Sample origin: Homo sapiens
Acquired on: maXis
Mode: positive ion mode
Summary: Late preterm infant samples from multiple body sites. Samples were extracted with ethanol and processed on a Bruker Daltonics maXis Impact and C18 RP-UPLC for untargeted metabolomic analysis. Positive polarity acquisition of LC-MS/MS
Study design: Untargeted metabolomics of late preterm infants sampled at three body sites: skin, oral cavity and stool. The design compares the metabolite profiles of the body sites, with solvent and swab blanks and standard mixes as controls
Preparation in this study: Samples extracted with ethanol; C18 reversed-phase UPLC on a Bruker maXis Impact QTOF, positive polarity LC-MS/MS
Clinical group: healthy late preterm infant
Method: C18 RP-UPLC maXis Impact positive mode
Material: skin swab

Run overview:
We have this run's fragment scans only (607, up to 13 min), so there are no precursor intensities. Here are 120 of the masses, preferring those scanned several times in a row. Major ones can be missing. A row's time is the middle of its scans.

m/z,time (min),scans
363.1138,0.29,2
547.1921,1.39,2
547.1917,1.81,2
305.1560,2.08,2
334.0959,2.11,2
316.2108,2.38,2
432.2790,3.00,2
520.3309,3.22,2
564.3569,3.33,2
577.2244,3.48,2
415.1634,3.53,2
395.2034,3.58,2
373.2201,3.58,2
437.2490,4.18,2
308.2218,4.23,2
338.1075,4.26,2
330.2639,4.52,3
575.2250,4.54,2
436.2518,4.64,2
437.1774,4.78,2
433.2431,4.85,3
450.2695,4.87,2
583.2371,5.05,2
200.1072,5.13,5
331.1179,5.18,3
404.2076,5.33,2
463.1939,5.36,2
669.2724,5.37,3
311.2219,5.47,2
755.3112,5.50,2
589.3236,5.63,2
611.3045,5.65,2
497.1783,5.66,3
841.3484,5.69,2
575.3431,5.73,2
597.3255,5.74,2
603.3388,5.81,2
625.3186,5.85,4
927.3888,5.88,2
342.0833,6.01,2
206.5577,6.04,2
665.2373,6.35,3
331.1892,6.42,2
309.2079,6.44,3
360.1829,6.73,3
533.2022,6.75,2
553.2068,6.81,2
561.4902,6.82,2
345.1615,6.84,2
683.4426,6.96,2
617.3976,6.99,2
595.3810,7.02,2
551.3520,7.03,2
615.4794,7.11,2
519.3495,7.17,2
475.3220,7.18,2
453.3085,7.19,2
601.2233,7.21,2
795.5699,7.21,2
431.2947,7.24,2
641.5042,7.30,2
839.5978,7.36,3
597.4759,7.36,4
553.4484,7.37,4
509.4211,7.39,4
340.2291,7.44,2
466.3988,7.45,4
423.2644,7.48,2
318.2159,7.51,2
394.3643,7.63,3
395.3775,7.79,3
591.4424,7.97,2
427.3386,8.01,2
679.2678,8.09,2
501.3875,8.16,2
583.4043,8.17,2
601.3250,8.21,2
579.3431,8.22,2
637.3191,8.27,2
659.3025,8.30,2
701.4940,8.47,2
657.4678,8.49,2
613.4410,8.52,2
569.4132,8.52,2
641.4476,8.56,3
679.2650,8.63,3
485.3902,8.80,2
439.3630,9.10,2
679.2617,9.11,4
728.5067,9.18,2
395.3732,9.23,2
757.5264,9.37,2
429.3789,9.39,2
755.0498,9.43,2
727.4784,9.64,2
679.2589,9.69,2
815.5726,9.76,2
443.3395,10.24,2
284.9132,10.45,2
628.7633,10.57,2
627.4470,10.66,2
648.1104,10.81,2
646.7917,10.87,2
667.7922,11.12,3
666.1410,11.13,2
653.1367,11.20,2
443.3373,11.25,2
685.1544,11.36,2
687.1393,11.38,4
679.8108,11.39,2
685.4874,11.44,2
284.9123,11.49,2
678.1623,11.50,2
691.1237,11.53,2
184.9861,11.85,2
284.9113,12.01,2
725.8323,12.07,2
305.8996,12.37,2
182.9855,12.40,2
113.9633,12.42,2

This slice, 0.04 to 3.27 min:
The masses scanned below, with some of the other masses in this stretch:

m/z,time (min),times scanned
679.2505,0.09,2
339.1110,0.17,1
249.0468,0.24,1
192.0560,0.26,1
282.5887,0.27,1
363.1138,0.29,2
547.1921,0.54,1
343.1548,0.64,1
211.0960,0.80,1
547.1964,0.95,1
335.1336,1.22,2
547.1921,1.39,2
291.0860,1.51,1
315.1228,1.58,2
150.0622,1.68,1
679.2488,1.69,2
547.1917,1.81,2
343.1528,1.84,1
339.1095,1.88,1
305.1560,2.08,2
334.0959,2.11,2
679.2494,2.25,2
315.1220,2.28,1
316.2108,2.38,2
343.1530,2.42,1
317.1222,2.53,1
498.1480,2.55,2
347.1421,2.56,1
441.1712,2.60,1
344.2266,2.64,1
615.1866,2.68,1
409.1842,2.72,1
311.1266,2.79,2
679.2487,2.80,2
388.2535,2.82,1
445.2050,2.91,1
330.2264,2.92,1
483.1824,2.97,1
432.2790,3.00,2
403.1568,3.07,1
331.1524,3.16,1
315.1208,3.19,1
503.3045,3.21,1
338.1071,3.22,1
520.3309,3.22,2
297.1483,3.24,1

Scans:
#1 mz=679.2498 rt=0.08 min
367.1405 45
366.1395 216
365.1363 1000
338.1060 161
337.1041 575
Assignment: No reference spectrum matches. Candidate ion formulas, none certain: C29H43O18+ 0.11.

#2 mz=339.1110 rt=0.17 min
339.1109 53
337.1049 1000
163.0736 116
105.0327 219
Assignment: [M+Na]+ of C18H18O5, probably Diethylene glycol dibenzoate, O=C(OCCOCCOC(=O)c1ccccc1)c1ccccc1. What was isolated is the M+2 isotope of that ion.

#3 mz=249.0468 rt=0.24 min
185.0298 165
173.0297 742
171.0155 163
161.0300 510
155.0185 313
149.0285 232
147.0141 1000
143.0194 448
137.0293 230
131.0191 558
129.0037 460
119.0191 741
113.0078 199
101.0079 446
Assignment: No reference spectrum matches. No formula scored well. Mass differences fit CH2O2 + H2O to 185.0298.

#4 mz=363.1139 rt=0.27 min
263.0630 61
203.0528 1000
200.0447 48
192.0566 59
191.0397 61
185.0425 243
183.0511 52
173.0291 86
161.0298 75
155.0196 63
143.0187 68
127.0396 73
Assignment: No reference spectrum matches. Candidate ion formulas, none certain: C16H19N4O4S+ 0.24.

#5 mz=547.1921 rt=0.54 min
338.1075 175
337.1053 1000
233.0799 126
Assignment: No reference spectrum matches. Candidate ion formulas, none certain: C26H31N2O11+ 0.11.

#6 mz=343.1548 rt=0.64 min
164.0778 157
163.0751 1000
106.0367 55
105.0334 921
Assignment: [M+H]+ of C20H22O5; best candidate, uncertain: Di(propylene glycol) dibenzoate, CC(COCC(C)OC(=O)c1ccccc1)OC(=O)c1ccccc1. Likely class: Benzene and substituted derivatives.
Candidates for C20H22O5 [M+H]+, with the chance of each:
Di(propylene glycol) dibenzoate, CC(COCC(C)OC(=O)c1ccccc1)OC(=O)c1ccccc1 (61%)
2-(2-benzoyloxypropoxy)propyl benzoate, CC(COC(=O)c1ccccc1)OCC(C)OC(=O)c1ccccc1 (11%)
3-(3-benzoyloxypropoxy)propyl benzoate, O=C(OCCCOCCCOC(=O)c1ccccc1)c1ccccc1 (10%)
2-(1-benzoyloxypropan-2-yloxy)propyl benzoate, CC(COC(=O)c1ccccc1)OC(C)COC(=O)c1ccccc1 (9%)
something else (9%)
Peak assignments:
163.0751 C10H11O2+
105.0334 C7H5O+

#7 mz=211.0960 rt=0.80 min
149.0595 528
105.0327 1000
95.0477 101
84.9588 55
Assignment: [M+H]+ of C11H14O4, probably 2-(2-Hydroxyethoxy)ethyl benzoate, O=C(OCCOCCO)c1ccccc1. Likely class: Benzene and substituted derivatives.
Candidates for C11H14O4 [M+H]+, with the chance of each:
2-(2-Hydroxyethoxy)ethyl benzoate, O=C(OCCOCCO)c1ccccc1 (81%)
something else (19%)
Peak assignments:
149.0595 C9H9O2+
105.0327 C7H5O+ benzoyl
95.0477 C6H7O+

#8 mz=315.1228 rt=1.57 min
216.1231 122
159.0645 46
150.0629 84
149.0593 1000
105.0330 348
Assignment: [M+H]+ of C18H18O5; best candidate, uncertain: Diethylene glycol dibenzoate, O=C(OCCOCCOC(=O)c1ccccc1)c1ccccc1.
Candidates for C18H18O5 [M+H]+, with the chance of each:
Diethylene glycol dibenzoate, O=C(OCCOCCOC(=O)c1ccccc1)c1ccccc1 (55%)
something else (45%)
Peak assignments:
159.0645 C7H11O4+
149.0593 C9H9O2+
105.0330 C7H5O+

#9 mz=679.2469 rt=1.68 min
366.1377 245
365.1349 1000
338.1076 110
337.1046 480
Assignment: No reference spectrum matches. Candidate ion formulas, none certain: C29H43O18+ 0.37.

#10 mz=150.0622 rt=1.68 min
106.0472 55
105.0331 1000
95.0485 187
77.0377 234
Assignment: Ion formula C9H9O2+; adduct and structure open. What was isolated is the M+1 isotope of that ion.

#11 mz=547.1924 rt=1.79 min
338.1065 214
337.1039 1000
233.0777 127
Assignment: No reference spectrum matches. Candidate ion formulas, none certain: C26H31N2O11+ 0.10.

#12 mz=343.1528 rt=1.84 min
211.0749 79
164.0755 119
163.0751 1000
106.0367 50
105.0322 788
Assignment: [M+H]+ of C20H22O5; best candidate, uncertain: Di(propylene glycol) dibenzoate, CC(COCC(C)OC(=O)c1ccccc1)OC(=O)c1ccccc1. Likely class: Benzene and substituted derivatives.
Candidates for C20H22O5 [M+H]+, with the chance of each:
Di(propylene glycol) dibenzoate, CC(COCC(C)OC(=O)c1ccccc1)OC(=O)c1ccccc1 (61%)
2-(2-benzoyloxypropoxy)propyl benzoate, CC(COC(=O)c1ccccc1)OCC(C)OC(=O)c1ccccc1 (11%)
3-(3-benzoyloxypropoxy)propyl benzoate, O=C(OCCCOCCCOC(=O)c1ccccc1)c1ccccc1 (10%)
2-(1-benzoyloxypropan-2-yloxy)propyl benzoate, CC(COC(=O)c1ccccc1)OC(C)COC(=O)c1ccccc1 (9%)
something else (9%)
Peak assignments:
211.0749 C14H11O2+
163.0751 C10H11O2+
105.0322 C7H5O+

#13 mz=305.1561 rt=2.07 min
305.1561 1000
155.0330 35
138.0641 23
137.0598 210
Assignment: [M+Na]+ of C12H26O7, probably Hexaethylene glycol, OCCOCCOCCOCCOCCOCCO. Another ion of the same compound would help confirm this.
Peak assignments:
305.1561 C12H26NaO7+ (precursor)
137.0598 C8H9O2+

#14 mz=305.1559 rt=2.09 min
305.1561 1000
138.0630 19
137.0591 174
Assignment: [M+Na]+ of C12H26O7, probably Hexaethylene glycol, OCCOCCOCCOCCOCCOCCO. Another ion of the same compound would help confirm this.

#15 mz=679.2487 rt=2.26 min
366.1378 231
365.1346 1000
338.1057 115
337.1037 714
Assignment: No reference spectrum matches. Candidate ion formulas, none certain: C29H43O18+ 0.22.

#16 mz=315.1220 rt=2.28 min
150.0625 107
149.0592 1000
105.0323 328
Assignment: [M+H]+ of C18H18O5, probably Diethylene glycol dibenzoate, O=C(OCCOCCOC(=O)c1ccccc1)c1ccccc1. A better scan would help confirm this.
Candidates for C18H18O5 [M+H]+, with the chance of each:
Diethylene glycol dibenzoate, O=C(OCCOCCOC(=O)c1ccccc1)c1ccccc1 (81%)
something else (19%)
Peak assignments:
149.0592 C9H9O2+
105.0323 C7H5O+ benzoyl

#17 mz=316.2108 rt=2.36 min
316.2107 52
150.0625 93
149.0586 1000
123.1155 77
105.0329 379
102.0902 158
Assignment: Ion C16H30NO5+, likely [M+H]+ of C16H29NO5; structure open. A better scan would help confirm this.
Candidates for C16H29NO5 [M+H]+, with the chance of each:
COC(=O)CCC(=O)OCCN1C(C)(C)CC(O)CC1(C)C (9%)
CC1(C)CC(OC(=O)CCCC(=O)O)CC(C)(C)N1CCO (in silico) (3%)
something else (88%)
Peak assignments:
316.2107 C16H30NO5+ (precursor)
149.0586 C9H9O2+
123.1155 C9H15+
105.0329 C7H5O+
102.0902 C5H12NO+

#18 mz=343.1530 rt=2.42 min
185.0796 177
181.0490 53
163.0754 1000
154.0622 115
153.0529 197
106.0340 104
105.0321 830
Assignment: [M+H]+ of C20H22O5; best candidate, uncertain: Di(propylene glycol) dibenzoate, CC(COCC(C)OC(=O)c1ccccc1)OC(=O)c1ccccc1. Likely class: Benzene and substituted derivatives.
Candidates for C20H22O5 [M+H]+, with the chance of each:
Di(propylene glycol) dibenzoate, CC(COCC(C)OC(=O)c1ccccc1)OC(=O)c1ccccc1 (59%)
2-(2-benzoyloxypropoxy)propyl benzoate, CC(COC(=O)c1ccccc1)OCC(C)OC(=O)c1ccccc1 (11%)
3-(3-benzoyloxypropoxy)propyl benzoate, O=C(OCCCOCCCOC(=O)c1ccccc1)c1ccccc1 (10%)
2-(1-benzoyloxypropan-2-yloxy)propyl benzoate, CC(COC(=O)c1ccccc1)OC(C)COC(=O)c1ccccc1 (9%)
something else (11%)
Peak assignments:
185.0796 C9H13O4+
181.0490 C9H9O4+
163.0754 C10H11O2+
105.0321 C7H5O+

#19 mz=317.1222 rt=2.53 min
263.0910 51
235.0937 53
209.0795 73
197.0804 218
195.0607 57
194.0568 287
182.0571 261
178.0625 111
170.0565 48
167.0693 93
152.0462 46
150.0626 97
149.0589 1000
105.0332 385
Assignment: Best ion formula, uncertain: C14H21O8+. The call may need more than this one scan.
Peak assignments:
263.0910 C14H15O5+
209.0795 C11H13O4+
197.0804 C10H13O4+
167.0693 C9H11O3+
149.0589 C9H9O2+
105.0332 C7H5O+

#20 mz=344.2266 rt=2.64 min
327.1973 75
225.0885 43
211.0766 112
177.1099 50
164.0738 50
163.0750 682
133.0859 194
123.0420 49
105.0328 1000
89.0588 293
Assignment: [M+NH4]+ of C14H30O8, probably heptaethylene glycol, OCCOCCOCCOCCOCCOCCOCCO. Likely class: Organooxygen compounds.
Candidates for C14H30O8 [M+NH4]+, with the chance of each:
heptaethylene glycol, OCCOCCOCCOCCOCCOCCOCCO (87%)
something else (13%)
Peak assignments:
163.0750 C10H11O2+
133.0859 C6H13O3+
105.0328 C7H5O+
89.0588 C4H9O2+

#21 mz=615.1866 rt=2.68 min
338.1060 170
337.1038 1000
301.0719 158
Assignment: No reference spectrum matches. Candidate ion formulas, none certain: C34H31O11+ 0.22.

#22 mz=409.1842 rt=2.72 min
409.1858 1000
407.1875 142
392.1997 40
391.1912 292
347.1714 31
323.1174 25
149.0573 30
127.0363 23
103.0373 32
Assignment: Best ion formula, uncertain: C19H30NaO8+. A better scan would help confirm this.

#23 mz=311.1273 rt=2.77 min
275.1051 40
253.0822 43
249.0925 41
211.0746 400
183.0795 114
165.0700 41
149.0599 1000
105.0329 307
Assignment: Best ion formula, uncertain: C19H19O4+.
Peak assignments:
275.1051 C19H15O2+
249.0925 C17H13O2+
211.0746 C14H11O2+
183.0795 C13H11O+
165.0700 C13H9+
149.0599 C9H9O2+
105.0329 C7H5O+

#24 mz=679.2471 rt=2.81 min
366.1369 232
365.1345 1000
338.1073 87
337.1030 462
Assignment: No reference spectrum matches. Candidate ion formulas, none certain: C29H43O18+ 0.33.

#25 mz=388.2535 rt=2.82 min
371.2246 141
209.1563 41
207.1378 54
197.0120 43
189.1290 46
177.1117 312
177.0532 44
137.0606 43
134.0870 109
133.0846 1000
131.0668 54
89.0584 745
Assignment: [M+NH4]+ of C16H34O9, probably Octaethylene glycol, OCCOCCOCCOCCOCCOCCOCCOCCO. Likely class: Organooxygen compounds.
Candidates for C16H34O9 [M+NH4]+, with the chance of each:
Octaethylene glycol, OCCOCCOCCOCCOCCOCCOCCOCCO (88%)
something else (12%)
Peak assignments:
371.2246 C16H35O9+
209.1563 C13H21O2+
207.1378 C13H19O2+
189.1290 C13H17O+
177.1117 C8H17O4+
177.0532 C10H9O3+
137.0606 C8H9O2+
133.0846 C6H13O3+
89.0584 C4H9O2+

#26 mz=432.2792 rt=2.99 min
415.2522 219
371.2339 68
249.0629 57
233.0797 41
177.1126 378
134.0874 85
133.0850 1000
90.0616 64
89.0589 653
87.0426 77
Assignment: [M+NH4]+ of C18H38O10, probably Nonaethylene glycol, OCCOCCOCCOCCOCCOCCOCCOCCOCCO. Likely class: Organooxygen compounds.
Candidates for C18H38O10 [M+NH4]+, with the chance of each:
Nonaethylene glycol, OCCOCCOCCOCCOCCOCCOCCOCCOCCO (86%)
something else (14%)
Peak assignments:
415.2522 C18H39O10+
177.1126 C8H17O4+
133.0850 C6H13O3+
89.0589 C4H9O2+
87.0426 C4H7O2+

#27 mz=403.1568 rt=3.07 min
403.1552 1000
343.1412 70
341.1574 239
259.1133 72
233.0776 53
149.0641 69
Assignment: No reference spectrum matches. Candidate ion formulas, none certain: C16H28N4O4PS+ 0.09.

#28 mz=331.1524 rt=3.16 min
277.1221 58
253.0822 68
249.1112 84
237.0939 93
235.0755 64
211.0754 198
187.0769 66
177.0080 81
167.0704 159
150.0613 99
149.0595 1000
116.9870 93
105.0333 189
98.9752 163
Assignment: Best ion formula, uncertain: C19H23O5+.
Peak assignments:
277.1221 C19H17O2+
249.1112 C14H17O4+
237.0939 C16H13O2+
235.0755 C16H11O2+
211.0754 C14H11O2+
187.0769 C12H11O2+
167.0704 C9H11O3+
149.0595 C9H9O2+
105.0333 C7H5O+

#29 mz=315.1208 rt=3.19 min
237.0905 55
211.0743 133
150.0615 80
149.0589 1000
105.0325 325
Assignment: [M+H]+ of C18H18O5; best candidate, uncertain: Diethylene glycol dibenzoate, O=C(OCCOCCOC(=O)c1ccccc1)c1ccccc1. A better scan would help confirm this.
Candidates for C18H18O5 [M+H]+, with the chance of each:
Diethylene glycol dibenzoate, O=C(OCCOCCOC(=O)c1ccccc1)c1ccccc1 (61%)
something else (39%)
Peak assignments:
237.0905 C16H13O2+
211.0743 C14H11O2+
149.0589 C9H9O2+
105.0325 C7H5O+

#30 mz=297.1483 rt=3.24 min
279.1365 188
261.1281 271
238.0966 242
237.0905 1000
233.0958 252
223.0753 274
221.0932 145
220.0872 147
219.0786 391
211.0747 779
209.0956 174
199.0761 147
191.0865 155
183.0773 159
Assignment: Ion C19H21O3+, likely [M+H]+ of C19H20O3; structure open.
Peak assignments:
279.1365 C19H19O2+
261.1281 C19H17O+
237.0905 C16H13O2+
233.0958 C17H13O+
223.0753 C15H11O2+
219.0786 C16H11O+
211.0747 C14H11O2+
209.0956 C15H13O+
199.0761 C13H11O2+
191.0865 C15H11+

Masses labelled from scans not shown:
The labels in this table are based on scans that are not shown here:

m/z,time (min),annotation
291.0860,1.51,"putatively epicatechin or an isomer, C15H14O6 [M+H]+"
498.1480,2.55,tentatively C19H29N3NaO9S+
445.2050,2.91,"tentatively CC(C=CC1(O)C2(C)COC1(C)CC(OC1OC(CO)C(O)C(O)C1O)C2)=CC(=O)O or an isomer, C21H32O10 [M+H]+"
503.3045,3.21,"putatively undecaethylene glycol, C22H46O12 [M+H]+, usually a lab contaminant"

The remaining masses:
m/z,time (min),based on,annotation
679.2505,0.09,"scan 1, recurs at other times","unknown (perhaps background, or a peak's tail)"
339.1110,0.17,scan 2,perhaps an isotope peak of C18H18NaO5+
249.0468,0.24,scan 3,unknown
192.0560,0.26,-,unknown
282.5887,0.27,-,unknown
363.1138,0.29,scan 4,unknown
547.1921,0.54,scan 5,unknown
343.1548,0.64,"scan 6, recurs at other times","tentatively Di(propylene glycol) dibenzoate, C20H22O5 [M+H]+, usually a lab contaminant (perhaps background, or a peak's tail)"
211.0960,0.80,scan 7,"likely 2-(2-Hydroxyethoxy)ethyl benzoate, C11H14O4 [M+H]+, usually a lab contaminant"
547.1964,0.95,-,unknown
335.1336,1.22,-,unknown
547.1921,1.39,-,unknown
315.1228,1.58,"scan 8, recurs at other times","tentatively Diethylene glycol dibenzoate, C18H18O5 [M+H]+, usually a lab contaminant (perhaps background, or a peak's tail)"
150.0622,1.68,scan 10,perhaps an isotope peak of C9H9O2+
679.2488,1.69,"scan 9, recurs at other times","unknown (perhaps background, or a peak's tail)"
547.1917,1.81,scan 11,unknown
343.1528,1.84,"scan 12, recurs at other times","tentatively Di(propylene glycol) dibenzoate, C20H22O5 [M+H]+, usually a lab contaminant (perhaps background, or a peak's tail)"
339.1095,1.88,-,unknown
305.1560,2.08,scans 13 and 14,"likely Hexaethylene glycol, C12H26O7 [M+Na]+, usually a lab contaminant"
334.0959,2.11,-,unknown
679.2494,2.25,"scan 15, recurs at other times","unknown (perhaps background, or a peak's tail)"
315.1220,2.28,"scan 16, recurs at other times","likely Diethylene glycol dibenzoate, C18H18O5 [M+H]+, usually a lab contaminant (perhaps background, or a peak's tail)"
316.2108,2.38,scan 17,probably C16H29NO5 [M+H]+
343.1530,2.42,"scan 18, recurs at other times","tentatively Di(propylene glycol) dibenzoate, C20H22O5 [M+H]+, usually a lab contaminant (perhaps background, or a peak's tail)"
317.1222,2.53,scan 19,tentatively C14H21O8+
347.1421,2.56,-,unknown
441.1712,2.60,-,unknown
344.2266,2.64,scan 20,"likely heptaethylene glycol, C14H30O8 [M+NH4]+, usually a lab contaminant"
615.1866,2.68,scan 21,unknown
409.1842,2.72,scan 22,tentatively C19H30NaO8+
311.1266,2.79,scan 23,tentatively C19H19O4+
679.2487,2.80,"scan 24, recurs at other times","unknown (perhaps background, or a peak's tail)"
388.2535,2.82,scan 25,"likely Octaethylene glycol, C16H34O9 [M+NH4]+, usually a lab contaminant"
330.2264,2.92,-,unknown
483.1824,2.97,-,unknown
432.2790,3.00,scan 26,"likely Nonaethylene glycol, C18H38O10 [M+NH4]+, usually a lab contaminant"
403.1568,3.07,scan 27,unknown
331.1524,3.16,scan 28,tentatively C19H23O5+
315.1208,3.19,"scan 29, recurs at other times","tentatively Diethylene glycol dibenzoate, C18H18O5 [M+H]+, usually a lab contaminant (perhaps background, or a peak's tail)"
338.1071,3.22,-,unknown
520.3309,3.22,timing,"probably [M+NH4]+ of the molecule that gives 503.3045 (putatively undecaethylene glycol), usually a lab contaminant"
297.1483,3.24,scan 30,probably C19H20O3 [M+H]+

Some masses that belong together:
- At 3.21 min, 2 masses probably come from one molecule, putatively undecaethylene glycol (C22H46O12), usually a lab contaminant: 503.3045 [M+H]+ and 520.3309 [M+NH4]+.